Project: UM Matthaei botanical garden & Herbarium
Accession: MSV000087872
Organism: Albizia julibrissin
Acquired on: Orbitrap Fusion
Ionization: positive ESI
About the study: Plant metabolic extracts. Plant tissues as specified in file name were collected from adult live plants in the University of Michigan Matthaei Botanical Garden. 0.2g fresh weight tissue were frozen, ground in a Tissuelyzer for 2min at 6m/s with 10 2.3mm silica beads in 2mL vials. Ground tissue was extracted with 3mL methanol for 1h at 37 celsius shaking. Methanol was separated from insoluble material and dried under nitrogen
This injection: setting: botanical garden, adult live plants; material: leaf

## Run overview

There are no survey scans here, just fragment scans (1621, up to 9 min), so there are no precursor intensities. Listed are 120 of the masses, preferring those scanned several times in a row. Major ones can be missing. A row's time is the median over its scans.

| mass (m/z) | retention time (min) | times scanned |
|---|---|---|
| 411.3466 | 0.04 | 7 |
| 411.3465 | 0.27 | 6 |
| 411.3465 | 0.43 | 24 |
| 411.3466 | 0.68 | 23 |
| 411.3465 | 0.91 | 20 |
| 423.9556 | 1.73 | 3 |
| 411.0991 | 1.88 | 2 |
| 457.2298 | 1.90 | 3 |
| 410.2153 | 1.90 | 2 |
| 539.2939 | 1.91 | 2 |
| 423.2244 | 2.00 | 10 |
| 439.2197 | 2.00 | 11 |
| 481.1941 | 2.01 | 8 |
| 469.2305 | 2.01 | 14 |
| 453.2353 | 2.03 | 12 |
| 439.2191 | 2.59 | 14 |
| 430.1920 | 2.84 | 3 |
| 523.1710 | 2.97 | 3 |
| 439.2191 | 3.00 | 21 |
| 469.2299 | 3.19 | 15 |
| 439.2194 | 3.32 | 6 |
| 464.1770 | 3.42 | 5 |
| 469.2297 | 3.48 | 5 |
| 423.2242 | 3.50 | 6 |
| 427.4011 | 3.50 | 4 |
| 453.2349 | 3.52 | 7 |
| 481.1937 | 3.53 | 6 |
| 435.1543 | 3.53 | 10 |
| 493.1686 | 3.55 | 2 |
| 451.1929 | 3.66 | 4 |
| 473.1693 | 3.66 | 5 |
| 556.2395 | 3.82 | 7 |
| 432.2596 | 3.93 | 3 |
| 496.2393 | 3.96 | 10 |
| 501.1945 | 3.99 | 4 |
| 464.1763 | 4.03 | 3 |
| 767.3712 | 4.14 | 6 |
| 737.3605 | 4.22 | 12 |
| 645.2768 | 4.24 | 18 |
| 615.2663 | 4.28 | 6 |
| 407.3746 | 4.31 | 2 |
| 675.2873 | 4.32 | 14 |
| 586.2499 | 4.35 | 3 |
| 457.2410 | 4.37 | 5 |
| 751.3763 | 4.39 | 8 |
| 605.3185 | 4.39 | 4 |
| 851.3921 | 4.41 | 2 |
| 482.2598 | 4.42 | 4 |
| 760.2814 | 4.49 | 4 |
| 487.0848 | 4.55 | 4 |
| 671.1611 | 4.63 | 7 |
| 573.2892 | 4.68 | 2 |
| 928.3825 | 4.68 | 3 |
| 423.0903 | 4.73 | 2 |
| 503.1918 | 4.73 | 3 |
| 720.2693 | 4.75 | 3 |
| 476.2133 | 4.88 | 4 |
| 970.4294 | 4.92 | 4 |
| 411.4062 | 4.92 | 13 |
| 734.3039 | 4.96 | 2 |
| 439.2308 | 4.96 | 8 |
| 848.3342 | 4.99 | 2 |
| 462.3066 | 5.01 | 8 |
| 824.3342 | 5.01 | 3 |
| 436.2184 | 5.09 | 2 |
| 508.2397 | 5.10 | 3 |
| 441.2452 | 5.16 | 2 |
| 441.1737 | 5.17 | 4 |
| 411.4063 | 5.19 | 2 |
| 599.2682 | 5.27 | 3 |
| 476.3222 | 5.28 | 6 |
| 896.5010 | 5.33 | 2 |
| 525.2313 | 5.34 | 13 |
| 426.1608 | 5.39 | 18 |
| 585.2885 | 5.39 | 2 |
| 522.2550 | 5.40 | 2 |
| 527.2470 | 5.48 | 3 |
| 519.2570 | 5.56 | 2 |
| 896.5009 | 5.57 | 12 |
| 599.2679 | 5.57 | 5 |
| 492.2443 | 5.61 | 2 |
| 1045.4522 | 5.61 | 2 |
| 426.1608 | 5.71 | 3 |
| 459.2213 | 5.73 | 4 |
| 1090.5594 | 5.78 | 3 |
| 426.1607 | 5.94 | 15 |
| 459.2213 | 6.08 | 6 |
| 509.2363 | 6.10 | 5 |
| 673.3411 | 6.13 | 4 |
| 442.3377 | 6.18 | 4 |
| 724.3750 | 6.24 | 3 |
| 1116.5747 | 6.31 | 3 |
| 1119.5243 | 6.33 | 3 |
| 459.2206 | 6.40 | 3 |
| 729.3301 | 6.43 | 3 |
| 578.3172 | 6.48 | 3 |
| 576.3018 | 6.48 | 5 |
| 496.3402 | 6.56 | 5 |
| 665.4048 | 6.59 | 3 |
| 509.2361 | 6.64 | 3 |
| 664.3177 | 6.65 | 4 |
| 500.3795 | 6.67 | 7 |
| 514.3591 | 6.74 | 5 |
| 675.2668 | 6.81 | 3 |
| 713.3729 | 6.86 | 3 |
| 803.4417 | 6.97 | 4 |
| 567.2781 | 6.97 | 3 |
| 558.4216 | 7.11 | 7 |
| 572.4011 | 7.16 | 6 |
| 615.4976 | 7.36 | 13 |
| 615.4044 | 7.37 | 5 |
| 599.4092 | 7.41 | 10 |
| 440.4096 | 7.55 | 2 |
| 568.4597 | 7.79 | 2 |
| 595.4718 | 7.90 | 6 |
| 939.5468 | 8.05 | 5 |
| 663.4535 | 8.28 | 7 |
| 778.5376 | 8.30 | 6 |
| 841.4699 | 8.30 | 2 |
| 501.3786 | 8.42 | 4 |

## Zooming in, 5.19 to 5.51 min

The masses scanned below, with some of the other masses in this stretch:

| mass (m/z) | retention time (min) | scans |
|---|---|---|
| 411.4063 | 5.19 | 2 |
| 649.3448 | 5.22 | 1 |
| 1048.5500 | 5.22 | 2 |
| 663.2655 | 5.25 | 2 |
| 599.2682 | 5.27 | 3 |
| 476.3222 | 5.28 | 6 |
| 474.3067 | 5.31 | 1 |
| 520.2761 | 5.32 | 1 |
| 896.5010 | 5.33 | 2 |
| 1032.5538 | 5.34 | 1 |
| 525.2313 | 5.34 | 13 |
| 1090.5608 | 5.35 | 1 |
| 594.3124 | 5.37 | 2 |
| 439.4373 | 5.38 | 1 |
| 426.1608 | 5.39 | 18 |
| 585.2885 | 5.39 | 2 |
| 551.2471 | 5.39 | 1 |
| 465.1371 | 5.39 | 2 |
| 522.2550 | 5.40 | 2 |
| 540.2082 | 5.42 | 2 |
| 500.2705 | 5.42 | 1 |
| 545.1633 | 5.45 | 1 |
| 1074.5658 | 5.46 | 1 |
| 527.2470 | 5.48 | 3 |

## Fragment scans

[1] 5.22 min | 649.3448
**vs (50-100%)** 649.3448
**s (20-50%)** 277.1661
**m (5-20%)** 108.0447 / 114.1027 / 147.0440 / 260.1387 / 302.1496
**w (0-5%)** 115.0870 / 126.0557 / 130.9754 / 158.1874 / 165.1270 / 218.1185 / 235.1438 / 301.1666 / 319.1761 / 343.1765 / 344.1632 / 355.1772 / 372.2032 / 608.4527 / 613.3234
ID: Tentative composition C31H53O14+. Another ion of the same compound would help confirm this. Estimated probability 0.64.
Assigned peaks:
  147.0440 C9H7O2+
  165.1270 C11H17O+
  277.1661 C13H25O6+
  301.1666 C15H25O6+
  319.1761 C15H27O7+
  343.1765 C17H27O7+
  344.1632 C20H24O5+•
  355.1772 C18H27O7+
  613.3234 C31H49O12+ (2 H2O lost)
  649.3448 C31H53O14+ precursor

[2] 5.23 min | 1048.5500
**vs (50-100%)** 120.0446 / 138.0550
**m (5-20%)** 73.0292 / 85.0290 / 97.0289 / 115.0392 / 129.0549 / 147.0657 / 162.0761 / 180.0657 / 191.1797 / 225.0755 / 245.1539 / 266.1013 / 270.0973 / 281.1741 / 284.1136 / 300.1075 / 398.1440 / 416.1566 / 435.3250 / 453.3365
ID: Ion formula C54H82NO19+; adduct and structure open. Estimated probability 0.94.
Assigned peaks:
  73.0292 C3H5O2+
  85.0290 C4H5O2+
  97.0289 C5H5O2+
  115.0392 C5H7O3+
  120.0446 C7H6NO+
  129.0549 C6H9O3+
  138.0550 C7H8NO2+
  147.0657 C6H11O4+
  162.0761 C6H12NO4+
  180.0657 C9H10NO3+
  191.1797 C14H23+
  225.0755 C11H13O5+
  245.1539 C16H21O2+
  270.0973 C12H16NO6+
  281.1741 C16H25O4+
  284.1136 C13H18NO6+
  300.1075 C13H18NO7+
  398.1440 C18H24NO9+
  416.1566 C18H26NO10+
  435.3250 C30H43O2+
  453.3365 C30H45O3+

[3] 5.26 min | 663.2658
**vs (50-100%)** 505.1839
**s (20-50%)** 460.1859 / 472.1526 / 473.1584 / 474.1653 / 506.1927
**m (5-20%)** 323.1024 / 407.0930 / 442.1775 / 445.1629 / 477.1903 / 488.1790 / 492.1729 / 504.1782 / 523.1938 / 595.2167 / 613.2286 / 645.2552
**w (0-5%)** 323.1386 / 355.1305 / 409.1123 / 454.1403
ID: Tentative composition C34H39N4O10+. Estimated probability 0.50.
Assigned peaks:
  323.1024 C18H15N2O4+
  323.1386 C19H19N2O3+
  355.1305 C19H19N2O5+
  442.1775 C26H24N3O4+
  445.1629 C22H25N2O8+
  454.1403 C26H20N3O5+
  472.1526 C26H22N3O6+ (C8H17NO4 lost)
  474.1653 C26H24N3O6+ (C8H15NO4 lost)
  492.1729 C23H28N2O10+•
  504.1782 C27H26N3O7+ (C7H13NO3 lost)
  505.1839 C24H29N2O10+ (C10H10N2 lost)
  506.1927 C27H28N3O7+ (C7H11NO3 lost)
  523.1938 C27H29N3O8+•
  613.2286 C33H33N4O8+
  645.2552 C34H37N4O9+ (H2O lost)

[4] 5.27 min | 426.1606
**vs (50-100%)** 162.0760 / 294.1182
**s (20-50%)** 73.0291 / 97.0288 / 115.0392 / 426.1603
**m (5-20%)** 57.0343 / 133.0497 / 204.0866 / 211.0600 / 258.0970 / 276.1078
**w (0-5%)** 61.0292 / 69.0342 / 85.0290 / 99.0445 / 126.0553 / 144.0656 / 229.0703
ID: Ion formula C16H28NO12+; adduct and structure open. Estimated probability 0.93.
Assigned peaks:
  57.0343 C3H5O+
  69.0342 C4H5O+
  73.0291 C3H5O2+
  85.0290 C4H5O2+
  97.0288 C5H5O2+
  115.0392 C5H7O3+
  133.0497 C5H9O4+
  162.0760 C6H12NO4+
  204.0866 C8H14NO5+
  211.0600 C10H11O5+
  229.0703 C10H13O6+ (C6H15NO6 lost)
  258.0970 C11H16NO6+ (C5H12O6 lost)
  276.1078 C11H18NO7+ (C5H10O5 lost)
  294.1182 C11H20NO8+ (C5H8O4 lost)
  426.1603 C16H28NO12+ precursor

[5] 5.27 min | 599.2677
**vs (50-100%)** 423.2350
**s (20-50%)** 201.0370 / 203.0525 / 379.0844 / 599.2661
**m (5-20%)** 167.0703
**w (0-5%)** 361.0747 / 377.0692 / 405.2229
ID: C27H44NaO13+; most likely C27H44O13 as [M+Na]+. No structure assigned. Estimated probability 0.98.
Assigned peaks:
  167.0703 C9H11O3+
  201.0370 C6H10NaO6+
  203.0525 C6H12NaO6+
  361.0747 C12H18NaO11+
  377.0692 C12H18NaO12+
  379.0844 C12H20NaO12+
  423.2350 C21H36NaO7+ (C6H8O6 lost)
  599.2661 C27H44NaO13+ precursor

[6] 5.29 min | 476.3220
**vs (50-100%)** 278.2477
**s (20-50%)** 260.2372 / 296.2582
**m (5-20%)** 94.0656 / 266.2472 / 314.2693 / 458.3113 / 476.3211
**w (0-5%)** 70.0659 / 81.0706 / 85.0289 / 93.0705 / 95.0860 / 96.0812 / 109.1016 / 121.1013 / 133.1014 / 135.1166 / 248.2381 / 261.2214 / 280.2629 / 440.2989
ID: C24H46NO8+; most likely C24H45NO8 as [M+H]+. No structure assigned. Estimated probability 0.99.
Assigned peaks:
  94.0656 C6H8N+
  96.0812 C6H10N+
  260.2372 C18H30N+
  266.2472 C17H32NO+
  278.2477 C18H32NO+ (C6H14O7 lost)
  296.2582 C18H34NO2+ (C6H12O6 lost)
  314.2693 C18H36NO3+ (C6H10O5 lost)
  458.3113 C24H44NO7+ (H2O lost)
  476.3211 C24H46NO8+ precursor

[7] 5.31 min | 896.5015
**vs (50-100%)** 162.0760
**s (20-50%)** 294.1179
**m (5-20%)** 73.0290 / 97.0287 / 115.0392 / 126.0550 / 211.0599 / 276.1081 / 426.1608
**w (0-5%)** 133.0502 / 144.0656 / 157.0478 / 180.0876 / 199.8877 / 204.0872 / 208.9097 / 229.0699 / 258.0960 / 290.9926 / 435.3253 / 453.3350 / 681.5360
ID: Tentative composition C46H74NO16+. Estimated probability 0.84.
Assigned peaks:
  73.0290 C3H5O2+
  97.0287 C5H5O2+
  115.0392 C5H7O3+
  126.0550 C6H8NO2+
  144.0656 C6H10NO3+
  162.0760 C6H12NO4+
  204.0872 C8H14NO5+
  211.0599 C10H11O5+
  276.1081 C11H18NO7+
  294.1179 C11H20NO8+
  426.1608 C16H28NO12+
  453.3350 C30H45O3+

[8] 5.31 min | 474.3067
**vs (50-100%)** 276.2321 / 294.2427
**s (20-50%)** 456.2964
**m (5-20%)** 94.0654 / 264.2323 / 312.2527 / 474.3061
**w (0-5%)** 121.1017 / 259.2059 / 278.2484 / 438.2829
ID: C24H44NO8+; most likely C24H43NO8 as [M+H]+. No structure assigned. Estimated probability 0.75.
Assigned peaks:
  94.0654 C6H8N+
  264.2323 C17H30NO+
  276.2321 C18H30NO+ (C6H14O7 lost)
  278.2484 C18H32NO+ (C6H12O7 lost)
  294.2427 C18H32NO2+ (C6H12O6 lost)
  312.2527 C18H34NO3+ (C6H10O5 lost)
  456.2964 C24H42NO7+ (H2O lost)
  474.3061 C24H44NO8+ precursor

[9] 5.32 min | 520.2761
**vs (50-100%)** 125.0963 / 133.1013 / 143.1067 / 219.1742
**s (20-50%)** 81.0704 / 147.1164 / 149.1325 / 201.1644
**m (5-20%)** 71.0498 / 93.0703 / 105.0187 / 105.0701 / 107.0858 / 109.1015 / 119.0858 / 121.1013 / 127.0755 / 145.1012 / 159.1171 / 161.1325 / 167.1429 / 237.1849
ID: C24H42NO11+; most likely C24H38O11 as [M+NH4]+. No structure assigned. Estimated probability 0.95.
Assigned peaks:
  71.0498 C4H7O+
  81.0704 C6H9+
  93.0703 C7H9+
  105.0187 C3H5O4+
  105.0701 C8H9+
  107.0858 C8H11+
  109.1015 C8H13+
  119.0858 C9H11+
  121.1013 C9H13+
  125.0963 C8H13O+
  127.0755 C7H11O2+
  133.1013 C10H13+
  143.1067 C8H15O2+
  145.1012 C11H13+
  147.1164 C11H15+
  149.1325 C11H17+
  159.1171 C12H15+
  161.1325 C12H17+
  167.1429 C11H19O+
  201.1644 C15H21+
  219.1742 C15H23O+
  237.1849 C15H25O2+

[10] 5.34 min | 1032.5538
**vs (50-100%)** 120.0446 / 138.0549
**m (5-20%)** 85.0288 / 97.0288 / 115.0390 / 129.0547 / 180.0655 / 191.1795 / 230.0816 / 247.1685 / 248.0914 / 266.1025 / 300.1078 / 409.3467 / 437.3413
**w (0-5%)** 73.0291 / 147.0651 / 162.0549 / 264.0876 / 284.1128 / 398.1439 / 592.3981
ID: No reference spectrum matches. No confident formula. Low-mass fragments fit 115.0390 C5H7O3+, 97.0288 C5H5O2+, 85.0288 C4H5O2+.

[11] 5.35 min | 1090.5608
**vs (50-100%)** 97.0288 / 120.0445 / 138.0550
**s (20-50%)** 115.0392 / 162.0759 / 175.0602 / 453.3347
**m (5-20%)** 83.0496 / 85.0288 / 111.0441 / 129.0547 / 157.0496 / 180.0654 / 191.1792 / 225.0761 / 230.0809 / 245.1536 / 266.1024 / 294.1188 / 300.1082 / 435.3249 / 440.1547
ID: Tentative composition C56H84NO20+. Estimated probability 0.79.
Assigned peaks:
  83.0496 C5H7O+
  85.0288 C4H5O2+
  97.0288 C5H5O2+
  111.0441 C6H7O2+
  115.0392 C5H7O3+
  120.0445 C7H6NO+
  129.0547 C6H9O3+
  138.0550 C7H8NO2+
  157.0496 C7H9O4+
  162.0759 C6H12NO4+
  175.0602 C7H11O5+
  180.0654 C9H10NO3+
  191.1792 C14H23+
  225.0761 C11H13O5+
  230.0809 C13H12NO3+
  245.1536 C16H21O2+
  266.1024 C13H16NO5+
  294.1188 C11H20NO8+
  300.1082 C13H18NO7+
  435.3249 C30H43O2+
  440.1547 C20H26NO10+

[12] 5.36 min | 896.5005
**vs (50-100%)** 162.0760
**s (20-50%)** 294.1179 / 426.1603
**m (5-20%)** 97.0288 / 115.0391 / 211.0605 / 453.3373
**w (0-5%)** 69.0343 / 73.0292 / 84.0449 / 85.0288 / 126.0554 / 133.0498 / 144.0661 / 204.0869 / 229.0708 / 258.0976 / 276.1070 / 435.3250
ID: Tentative composition C46H74NO16+. Estimated probability 0.84. Class: Prenol lipids.
Assigned peaks:
  73.0292 C3H5O2+
  97.0288 C5H5O2+
  115.0391 C5H7O3+
  162.0760 C6H12NO4+
  211.0605 C10H11O5+
  276.1070 C11H18NO7+
  294.1179 C11H20NO8+
  426.1603 C16H28NO12+
  435.3250 C30H43O2+
  453.3373 C30H45O3+

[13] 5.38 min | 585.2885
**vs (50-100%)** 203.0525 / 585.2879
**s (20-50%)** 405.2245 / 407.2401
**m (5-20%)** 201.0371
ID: C27H46NaO12+; most likely C27H46O12 as [M+Na]+. No structure assigned. Estimated probability 0.99.
Assigned peaks:
  201.0371 C6H10NaO6+
  203.0525 C6H12NaO6+
  405.2245 C21H34NaO6+ (C6H12O6 lost)
  407.2401 C21H36NaO6+ (C6H10O6 lost)
  585.2879 C27H46NaO12+ precursor

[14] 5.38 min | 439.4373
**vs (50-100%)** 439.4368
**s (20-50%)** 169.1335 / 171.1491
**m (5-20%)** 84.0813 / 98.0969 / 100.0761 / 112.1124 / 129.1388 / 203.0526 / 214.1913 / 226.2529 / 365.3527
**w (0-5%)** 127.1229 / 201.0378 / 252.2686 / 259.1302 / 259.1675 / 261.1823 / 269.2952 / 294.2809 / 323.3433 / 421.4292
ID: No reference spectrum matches. Candidate ion formulas, none certain: C26H55N4O+ 0.83. Top candidate: [M+H]+ of C26H54N4O. Under C26H55N4O+: fragments: 421.4292 C26H53N4+, 365.3527 C23H45N2O+, 323.3433 C21H43N2+, 294.2809 C19H36NO+, 269.2952 C17H37N2+, 226.2529 C15H32N+, 214.1913 C11H24N3O+, 171.1491 C9H19N2O+, 169.1335 C9H17N2O+, 129.1388 C7H17N2+, 112.1124 C7H14N+, 100.0761 C5H10NO+, 98.0969 C6H12N+, 84.0813 C5H10N+.

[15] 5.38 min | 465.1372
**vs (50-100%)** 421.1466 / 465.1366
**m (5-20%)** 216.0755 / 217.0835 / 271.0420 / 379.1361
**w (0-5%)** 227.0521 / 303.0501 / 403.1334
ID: C20H26NaO11+; most likely C20H26O11 as [M+Na]+. No structure assigned. Estimated probability 0.97.
Candidates for C20H26O11 [M+Na]+, with the chance of each:
  CC=Cc1cc(OC)c(OC2OC(COC(=O)CC(=O)O)C(O)C(O)C2O)c(OC)c1 (in silico): 0.18
  something else: 0.82
Assigned peaks:
  216.0755 C11H13NaO3+•
  217.0835 C11H14NaO3+
  227.0521 C8H12NaO6+
  271.0420 C9H12NaO8+ (C11H14O3 lost)
  379.1361 C17H24NaO8+ (C3H2O3 lost)
  421.1466 C19H26NaO9+ (CO2 lost)
  465.1366 C20H26NaO11+ precursor

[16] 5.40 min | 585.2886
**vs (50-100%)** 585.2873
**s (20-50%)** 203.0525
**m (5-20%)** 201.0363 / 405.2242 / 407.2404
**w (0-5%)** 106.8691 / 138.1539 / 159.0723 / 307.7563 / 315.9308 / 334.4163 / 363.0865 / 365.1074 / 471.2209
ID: C27H46NaO12+; most likely C27H46O12 as [M+Na]+. No structure assigned. Estimated probability 0.99.
Assigned peaks:
  203.0525 C6H12NaO6+
  405.2242 C21H34NaO6+ (C6H12O6 lost)
  407.2404 C21H36NaO6+ (C6H10O6 lost)
  471.2209 C21H36NaO10+ (C6H10O2 lost)
  585.2873 C27H46NaO12+ precursor

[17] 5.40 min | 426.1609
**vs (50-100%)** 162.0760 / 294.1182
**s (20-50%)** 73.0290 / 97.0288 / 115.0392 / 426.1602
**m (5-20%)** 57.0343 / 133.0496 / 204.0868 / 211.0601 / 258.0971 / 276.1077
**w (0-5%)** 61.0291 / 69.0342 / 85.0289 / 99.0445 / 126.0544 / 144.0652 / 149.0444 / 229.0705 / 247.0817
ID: Ion formula C16H28NO12+; adduct and structure open. Estimated probability 0.93.
Assigned peaks:
  57.0343 C3H5O+
  69.0342 C4H5O+
  73.0290 C3H5O2+
  85.0289 C4H5O2+
  97.0288 C5H5O2+
  115.0392 C5H7O3+
  133.0496 C5H9O4+
  162.0760 C6H12NO4+
  204.0868 C8H14NO5+
  211.0601 C10H11O5+
  229.0705 C10H13O6+ (C6H15NO6 lost)
  258.0971 C11H16NO6+ (C5H12O6 lost)
  276.1077 C11H18NO7+ (C5H10O5 lost)
  294.1182 C11H20NO8+ (C5H8O4 lost)
  426.1602 C16H28NO12+ precursor

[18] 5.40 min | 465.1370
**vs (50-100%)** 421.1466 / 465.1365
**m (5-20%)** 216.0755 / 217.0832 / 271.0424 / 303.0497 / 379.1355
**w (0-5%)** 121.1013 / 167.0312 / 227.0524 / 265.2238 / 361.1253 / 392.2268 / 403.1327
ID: C20H26NaO11+; most likely C20H26O11 as [M+Na]+. No structure assigned. Estimated probability 0.96.
Candidates for C20H26O11 [M+Na]+, with the chance of each:
  CC=Cc1cc(OC)c(OC2OC(COC(=O)CC(=O)O)C(O)C(O)C2O)c(OC)c1 (in silico): 0.18
  something else: 0.82
Assigned peaks:
  216.0755 C11H13NaO3+•
  217.0832 C11H14NaO3+
  227.0524 C8H12NaO6+
  271.0424 C9H12NaO8+ (C11H14O3 lost)
  303.0497 C13H12NaO7+ (C7H14O4 lost)
  379.1355 C17H24NaO8+ (C3H2O3 lost)
  421.1466 C19H26NaO9+ (CO2 lost)
  465.1365 C20H26NaO11+ precursor

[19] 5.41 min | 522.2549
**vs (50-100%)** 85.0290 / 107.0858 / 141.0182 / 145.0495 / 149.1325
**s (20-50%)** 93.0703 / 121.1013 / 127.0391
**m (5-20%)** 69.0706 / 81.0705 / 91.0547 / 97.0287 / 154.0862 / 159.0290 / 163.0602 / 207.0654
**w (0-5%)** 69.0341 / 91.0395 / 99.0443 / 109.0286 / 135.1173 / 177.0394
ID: C23H40NO12+; most likely C23H36O12 as [M+NH4]+. No structure assigned. Estimated probability 1.00.
Assigned peaks:
  69.0706 C5H9+
  81.0705 C6H9+
  85.0290 C4H5O2+
  91.0395 C3H7O3+
  91.0547 C7H7+
  93.0703 C7H9+
  97.0287 C5H5O2+
  107.0858 C8H11+
  121.1013 C9H13+
  127.0391 C6H7O3+
  141.0182 C6H5O4+
  145.0495 C6H9O4+
  149.1325 C11H17+
  154.0862 C8H12NO2+
  159.0290 C6H7O5+
  163.0602 C6H11O5+
  207.0654 C11H11O4+

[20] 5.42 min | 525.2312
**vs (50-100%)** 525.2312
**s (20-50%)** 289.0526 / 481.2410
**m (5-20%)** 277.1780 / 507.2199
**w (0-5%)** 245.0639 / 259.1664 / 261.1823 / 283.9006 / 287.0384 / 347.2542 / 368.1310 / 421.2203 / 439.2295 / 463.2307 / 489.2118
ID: Comes out with scan 9, and together they fit one molecule, C24H38O11, as [M+NH4]+ there and [M+Na]+ here. The ion is then C24H38NaO11+.
Assigned peaks:
  245.0639 C8H14NaO7+
  259.1664 C15H24NaO2+
  261.1823 C15H26NaO2+
  277.1780 C15H26NaO3+
  287.0384 C9H12NaO9+
  289.0526 C9H14NaO9+
  421.2203 C21H34NaO7+ (C3H4O4 lost)
  439.2295 C21H36NaO8+ (C3H2O3 lost)
  463.2307 C23H36NaO8+ (CH2O3 lost)
  481.2410 C23H38NaO9+ (CO2 lost)
  507.2199 C24H36NaO10+ (H2O lost)
  525.2312 C24H38NaO11+ precursor

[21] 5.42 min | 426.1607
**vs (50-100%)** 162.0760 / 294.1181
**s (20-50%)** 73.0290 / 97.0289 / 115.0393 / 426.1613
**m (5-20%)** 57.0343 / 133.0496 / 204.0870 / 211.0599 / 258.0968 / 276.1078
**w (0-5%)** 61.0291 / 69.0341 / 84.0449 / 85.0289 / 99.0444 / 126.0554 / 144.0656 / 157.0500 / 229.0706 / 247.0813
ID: Ion formula C16H28NO12+; adduct and structure open. Estimated probability 0.93.
Assigned peaks:
  57.0343 C3H5O+
  69.0341 C4H5O+
  73.0290 C3H5O2+
  85.0289 C4H5O2+
  97.0289 C5H5O2+
  115.0393 C5H7O3+
  133.0496 C5H9O4+
  162.0760 C6H12NO4+
  204.0870 C8H14NO5+
  211.0599 C10H11O5+
  229.0706 C10H13O6+ (C6H15NO6 lost)
  258.0968 C11H16NO6+ (C5H12O6 lost)
  276.1078 C11H18NO7+ (C5H10O5 lost)
  294.1181 C11H20NO8+ (C5H8O4 lost)
  426.1613 C16H28NO12+ precursor

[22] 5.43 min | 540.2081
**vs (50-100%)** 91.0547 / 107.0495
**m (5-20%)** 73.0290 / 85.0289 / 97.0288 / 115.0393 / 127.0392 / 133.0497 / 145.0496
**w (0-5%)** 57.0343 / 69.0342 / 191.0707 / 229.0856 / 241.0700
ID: C25H34NO12+; most likely C25H30O12 as [M+NH4]+. No structure assigned. Estimated probability 1.00.
Assigned peaks:
  57.0343 C3H5O+
  73.0290 C3H5O2+
  85.0289 C4H5O2+
  91.0547 C7H7+
  97.0288 C5H5O2+
  107.0495 C7H7O+
  115.0393 C5H7O3+
  127.0392 C6H7O3+
  133.0497 C5H9O4+
  145.0496 C6H9O4+
  229.0856 C14H13O3+

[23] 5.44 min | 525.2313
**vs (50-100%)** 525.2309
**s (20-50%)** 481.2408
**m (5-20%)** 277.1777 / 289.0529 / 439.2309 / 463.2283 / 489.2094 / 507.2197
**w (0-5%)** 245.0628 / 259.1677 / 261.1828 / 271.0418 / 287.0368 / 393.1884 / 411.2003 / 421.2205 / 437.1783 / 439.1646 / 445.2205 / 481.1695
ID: Appears at about the same time as scan 9, and the two masses fit one molecule, C24H38O11, as [M+NH4]+ there and [M+Na]+ here. The ion is then C24H38NaO11+.
Assigned peaks:
  245.0628 C8H14NaO7+
  259.1677 C15H24NaO2+
  261.1828 C15H26NaO2+
  277.1777 C15H26NaO3+
  287.0368 C9H12NaO9+
  289.0529 C9H14NaO9+
  421.2205 C21H34NaO7+ (C3H4O4 lost)
  437.1783 C20H30NaO9+ (C4H8O2 lost)
  439.2309 C21H36NaO8+ (C3H2O3 lost)
  445.2205 C23H34NaO7+ (CH4O4 lost)
  481.2408 C23H38NaO9+ (CO2 lost)
  507.2197 C24H36NaO10+ (H2O lost)
  525.2309 C24H38NaO11+ precursor

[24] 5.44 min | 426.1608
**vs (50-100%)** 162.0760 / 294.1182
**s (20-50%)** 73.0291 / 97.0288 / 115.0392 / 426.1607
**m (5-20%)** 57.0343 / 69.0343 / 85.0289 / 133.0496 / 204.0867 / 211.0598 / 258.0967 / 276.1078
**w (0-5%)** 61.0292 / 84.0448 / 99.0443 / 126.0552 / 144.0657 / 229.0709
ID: Ion formula C16H28NO12+; adduct and structure open. Estimated probability 0.93.
Assigned peaks:
  57.0343 C3H5O+
  69.0343 C4H5O+
  73.0291 C3H5O2+
  85.0289 C4H5O2+
  97.0288 C5H5O2+
  115.0392 C5H7O3+
  133.0496 C5H9O4+
  162.0760 C6H12NO4+
  204.0867 C8H14NO5+
  211.0598 C10H11O5+
  229.0709 C10H13O6+ (C6H15NO6 lost)
  258.0967 C11H16NO6+ (C5H12O6 lost)
  276.1078 C11H18NO7+ (C5H10O5 lost)
  294.1182 C11H20NO8+ (C5H8O4 lost)
  426.1607 C16H28NO12+ precursor

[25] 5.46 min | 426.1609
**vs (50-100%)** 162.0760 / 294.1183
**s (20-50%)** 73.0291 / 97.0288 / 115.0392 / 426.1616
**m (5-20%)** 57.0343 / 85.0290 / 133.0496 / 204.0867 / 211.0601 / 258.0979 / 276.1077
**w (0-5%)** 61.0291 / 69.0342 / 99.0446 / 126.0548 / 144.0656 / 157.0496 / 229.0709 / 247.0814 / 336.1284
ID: Ion formula C16H28NO12+; adduct and structure open. Estimated probability 0.93.
Assigned peaks:
  57.0343 C3H5O+
  69.0342 C4H5O+
  73.0291 C3H5O2+
  85.0290 C4H5O2+
  97.0288 C5H5O2+
  115.0392 C5H7O3+
  133.0496 C5H9O4+
  162.0760 C6H12NO4+
  204.0867 C8H14NO5+
  211.0601 C10H11O5+
  229.0709 C10H13O6+ (C6H15NO6 lost)
  258.0979 C11H16NO6+ (C5H12O6 lost)
  276.1077 C11H18NO7+ (C5H10O5 lost)
  294.1183 C11H20NO8+ (C5H8O4 lost)
  426.1616 C16H28NO12+ precursor

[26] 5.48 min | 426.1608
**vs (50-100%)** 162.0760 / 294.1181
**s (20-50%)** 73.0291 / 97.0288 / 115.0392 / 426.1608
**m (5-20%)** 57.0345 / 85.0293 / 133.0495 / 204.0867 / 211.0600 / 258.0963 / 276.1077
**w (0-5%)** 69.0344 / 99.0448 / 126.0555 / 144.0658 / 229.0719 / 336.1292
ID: Ion formula C16H28NO12+; adduct and structure open. Estimated probability 0.93.
Assigned peaks:
  57.0345 C3H5O+
  73.0291 C3H5O2+
  85.0293 C4H5O2+
  97.0288 C5H5O2+
  115.0392 C5H7O3+
  133.0495 C5H9O4+
  162.0760 C6H12NO4+
  204.0867 C8H14NO5+
  211.0600 C10H11O5+
  229.0719 C10H13O6+ (C6H15NO6 lost)
  276.1077 C11H18NO7+ (C5H10O5 lost)
  294.1181 C11H20NO8+ (C5H8O4 lost)
  426.1608 C16H28NO12+ precursor

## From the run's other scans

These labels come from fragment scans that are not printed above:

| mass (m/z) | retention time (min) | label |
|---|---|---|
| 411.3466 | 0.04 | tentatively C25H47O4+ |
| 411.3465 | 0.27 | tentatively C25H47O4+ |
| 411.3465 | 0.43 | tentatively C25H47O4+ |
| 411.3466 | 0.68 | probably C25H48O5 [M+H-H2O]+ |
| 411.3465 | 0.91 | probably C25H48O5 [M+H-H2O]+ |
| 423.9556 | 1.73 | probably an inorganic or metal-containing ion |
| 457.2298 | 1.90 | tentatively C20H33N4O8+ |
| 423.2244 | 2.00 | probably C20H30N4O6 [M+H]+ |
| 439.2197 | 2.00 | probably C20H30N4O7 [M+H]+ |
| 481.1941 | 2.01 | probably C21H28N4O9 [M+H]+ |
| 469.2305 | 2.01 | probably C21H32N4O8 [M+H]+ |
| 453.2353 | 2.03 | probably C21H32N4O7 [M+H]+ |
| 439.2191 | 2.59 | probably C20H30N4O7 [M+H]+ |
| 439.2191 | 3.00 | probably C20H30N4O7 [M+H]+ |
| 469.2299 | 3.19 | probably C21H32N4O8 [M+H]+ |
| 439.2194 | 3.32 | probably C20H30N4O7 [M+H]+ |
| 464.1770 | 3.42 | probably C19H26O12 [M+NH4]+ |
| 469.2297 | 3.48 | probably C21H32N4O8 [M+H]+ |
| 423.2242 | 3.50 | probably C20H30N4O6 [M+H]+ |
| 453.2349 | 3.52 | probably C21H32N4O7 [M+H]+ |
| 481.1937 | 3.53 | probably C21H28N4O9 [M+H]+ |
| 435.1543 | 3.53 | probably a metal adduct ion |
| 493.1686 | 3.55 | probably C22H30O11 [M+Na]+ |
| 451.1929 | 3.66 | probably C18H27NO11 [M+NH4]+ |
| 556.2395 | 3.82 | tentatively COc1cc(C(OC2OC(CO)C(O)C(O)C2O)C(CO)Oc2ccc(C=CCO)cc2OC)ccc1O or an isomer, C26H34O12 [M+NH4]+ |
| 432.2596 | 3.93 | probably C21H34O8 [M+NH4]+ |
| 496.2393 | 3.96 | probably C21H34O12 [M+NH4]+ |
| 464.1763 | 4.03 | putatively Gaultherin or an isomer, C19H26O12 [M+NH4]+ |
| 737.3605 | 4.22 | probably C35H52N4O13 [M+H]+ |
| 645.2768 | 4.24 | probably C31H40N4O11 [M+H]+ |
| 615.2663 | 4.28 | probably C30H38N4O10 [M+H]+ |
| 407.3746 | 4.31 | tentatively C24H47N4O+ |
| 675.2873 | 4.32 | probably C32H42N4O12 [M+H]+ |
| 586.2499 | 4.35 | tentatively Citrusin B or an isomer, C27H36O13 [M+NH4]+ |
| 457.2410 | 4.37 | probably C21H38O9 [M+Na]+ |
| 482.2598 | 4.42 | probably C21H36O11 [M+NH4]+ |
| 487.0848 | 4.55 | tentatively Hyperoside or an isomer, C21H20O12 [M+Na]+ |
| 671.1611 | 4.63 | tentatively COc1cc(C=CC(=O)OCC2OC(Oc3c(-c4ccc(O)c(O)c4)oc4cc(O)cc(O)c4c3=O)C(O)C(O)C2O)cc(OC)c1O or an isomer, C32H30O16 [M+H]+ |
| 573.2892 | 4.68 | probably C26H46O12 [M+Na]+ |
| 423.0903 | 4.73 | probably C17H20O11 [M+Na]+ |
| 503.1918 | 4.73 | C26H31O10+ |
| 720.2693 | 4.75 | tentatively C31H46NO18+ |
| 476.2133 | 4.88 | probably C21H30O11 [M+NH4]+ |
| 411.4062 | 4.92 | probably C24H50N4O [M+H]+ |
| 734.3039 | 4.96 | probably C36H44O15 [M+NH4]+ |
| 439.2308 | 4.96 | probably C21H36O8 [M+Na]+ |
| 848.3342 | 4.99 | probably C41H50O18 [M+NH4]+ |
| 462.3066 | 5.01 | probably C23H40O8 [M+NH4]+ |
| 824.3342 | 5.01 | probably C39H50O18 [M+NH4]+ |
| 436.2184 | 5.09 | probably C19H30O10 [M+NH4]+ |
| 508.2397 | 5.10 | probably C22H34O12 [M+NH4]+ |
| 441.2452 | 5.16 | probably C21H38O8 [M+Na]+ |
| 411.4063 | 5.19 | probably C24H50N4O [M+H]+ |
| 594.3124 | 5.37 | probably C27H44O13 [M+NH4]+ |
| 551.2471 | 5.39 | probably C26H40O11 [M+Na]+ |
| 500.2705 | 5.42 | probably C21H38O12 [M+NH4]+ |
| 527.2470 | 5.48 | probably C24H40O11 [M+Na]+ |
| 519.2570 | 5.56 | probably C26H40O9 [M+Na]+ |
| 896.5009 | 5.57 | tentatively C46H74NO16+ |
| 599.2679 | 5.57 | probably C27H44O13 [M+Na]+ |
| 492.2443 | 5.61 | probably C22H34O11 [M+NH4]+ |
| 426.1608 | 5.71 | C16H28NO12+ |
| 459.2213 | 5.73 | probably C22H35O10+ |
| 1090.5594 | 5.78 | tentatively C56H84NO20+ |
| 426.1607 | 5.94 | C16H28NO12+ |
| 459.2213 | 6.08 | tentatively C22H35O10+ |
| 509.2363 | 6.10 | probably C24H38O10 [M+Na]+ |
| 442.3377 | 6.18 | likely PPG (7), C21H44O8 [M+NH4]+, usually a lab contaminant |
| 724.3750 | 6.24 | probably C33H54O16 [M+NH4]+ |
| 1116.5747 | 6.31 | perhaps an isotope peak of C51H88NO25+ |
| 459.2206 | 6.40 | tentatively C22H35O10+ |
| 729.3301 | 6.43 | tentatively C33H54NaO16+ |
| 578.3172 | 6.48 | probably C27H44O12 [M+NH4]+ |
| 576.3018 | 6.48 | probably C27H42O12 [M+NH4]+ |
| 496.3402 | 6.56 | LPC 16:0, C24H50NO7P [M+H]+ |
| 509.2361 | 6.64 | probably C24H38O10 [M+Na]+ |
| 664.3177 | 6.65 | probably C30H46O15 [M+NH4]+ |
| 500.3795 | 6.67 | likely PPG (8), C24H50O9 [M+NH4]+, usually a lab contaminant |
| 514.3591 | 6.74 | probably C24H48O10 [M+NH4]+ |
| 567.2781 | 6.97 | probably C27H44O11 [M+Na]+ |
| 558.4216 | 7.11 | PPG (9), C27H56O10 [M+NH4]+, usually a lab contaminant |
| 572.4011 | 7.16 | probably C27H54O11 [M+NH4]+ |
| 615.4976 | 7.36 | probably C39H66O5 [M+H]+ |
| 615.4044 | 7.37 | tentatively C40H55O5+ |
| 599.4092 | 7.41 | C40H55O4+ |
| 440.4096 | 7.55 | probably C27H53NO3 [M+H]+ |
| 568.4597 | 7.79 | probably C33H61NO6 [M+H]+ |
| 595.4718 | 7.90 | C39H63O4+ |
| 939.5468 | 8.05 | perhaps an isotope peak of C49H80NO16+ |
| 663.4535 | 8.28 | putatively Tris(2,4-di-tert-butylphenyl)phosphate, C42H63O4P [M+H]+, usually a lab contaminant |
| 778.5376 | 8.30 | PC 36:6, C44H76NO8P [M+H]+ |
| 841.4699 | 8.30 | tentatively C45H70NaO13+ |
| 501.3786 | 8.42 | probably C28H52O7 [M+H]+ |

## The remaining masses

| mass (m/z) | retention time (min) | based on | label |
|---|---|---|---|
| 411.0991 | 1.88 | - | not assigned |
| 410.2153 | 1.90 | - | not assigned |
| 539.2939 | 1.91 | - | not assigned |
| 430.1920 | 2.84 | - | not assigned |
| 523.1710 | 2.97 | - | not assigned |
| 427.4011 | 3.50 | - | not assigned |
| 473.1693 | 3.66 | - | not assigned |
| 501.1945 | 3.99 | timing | probably [M+Na]+ of the molecule that gives 496.2393 (C21H34O12) |
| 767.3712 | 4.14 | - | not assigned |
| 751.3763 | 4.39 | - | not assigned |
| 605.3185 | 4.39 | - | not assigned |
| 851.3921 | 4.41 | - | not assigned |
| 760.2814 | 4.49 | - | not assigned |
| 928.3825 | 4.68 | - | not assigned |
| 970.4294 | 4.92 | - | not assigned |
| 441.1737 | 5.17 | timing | probably [M+Na]+ of the molecule that gives 436.2184 (C19H30O10) |
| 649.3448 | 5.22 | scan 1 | tentatively C31H53O14+ |
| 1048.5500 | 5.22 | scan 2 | C54H82NO19+ |
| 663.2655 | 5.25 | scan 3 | tentatively C34H39N4O10+ |
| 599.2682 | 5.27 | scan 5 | probably C27H44O13 [M+Na]+ |
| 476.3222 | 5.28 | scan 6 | probably C24H45NO8 [M+H]+ |
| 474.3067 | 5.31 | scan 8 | probably C24H43NO8 [M+H]+ |
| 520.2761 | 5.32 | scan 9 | probably C24H38O11 [M+NH4]+ |
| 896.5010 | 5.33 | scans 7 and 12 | tentatively C46H74NO16+ |
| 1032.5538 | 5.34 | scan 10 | not assigned |
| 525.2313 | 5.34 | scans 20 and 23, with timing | probably [M+Na]+ of the molecule that gives 520.2761 (C24H38O11) |
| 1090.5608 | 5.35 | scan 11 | tentatively C56H84NO20+ |
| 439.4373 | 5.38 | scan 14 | not assigned |
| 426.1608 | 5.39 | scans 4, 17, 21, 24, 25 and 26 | C16H28NO12+ |
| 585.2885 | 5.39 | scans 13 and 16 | probably C27H46O12 [M+Na]+ |
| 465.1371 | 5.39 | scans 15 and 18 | probably C20H26O11 [M+Na]+ |
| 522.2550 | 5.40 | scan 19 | probably C23H36O12 [M+NH4]+ |
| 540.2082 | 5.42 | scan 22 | probably C25H30O12 [M+NH4]+ |
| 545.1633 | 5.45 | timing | probably [M+Na]+ of the molecule that gives 540.2082 (C25H30O12) |
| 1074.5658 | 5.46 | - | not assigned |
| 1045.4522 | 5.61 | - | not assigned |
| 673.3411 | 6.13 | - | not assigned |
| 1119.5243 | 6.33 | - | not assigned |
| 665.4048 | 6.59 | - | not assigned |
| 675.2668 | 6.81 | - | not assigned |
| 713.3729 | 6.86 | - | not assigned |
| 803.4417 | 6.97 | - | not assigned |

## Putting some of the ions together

- At 3.96 min, 2 masses probably come from one molecule, C21H34O12: 496.2393 [M+NH4]+ and 501.1945 [M+Na]+.
- At 5.09 min, 2 masses probably come from one molecule, C19H30O10: 436.2184 [M+NH4]+ and 441.1737 [M+Na]+.
- At 5.32 min, 2 masses probably come from one molecule, C24H38O11: 520.2761 [M+NH4]+ and 525.2313 [M+Na]+.
- At 5.42 min, 2 masses probably come from one molecule, C25H30O12: 540.2082 [M+NH4]+ and 545.1633 [M+Na]+.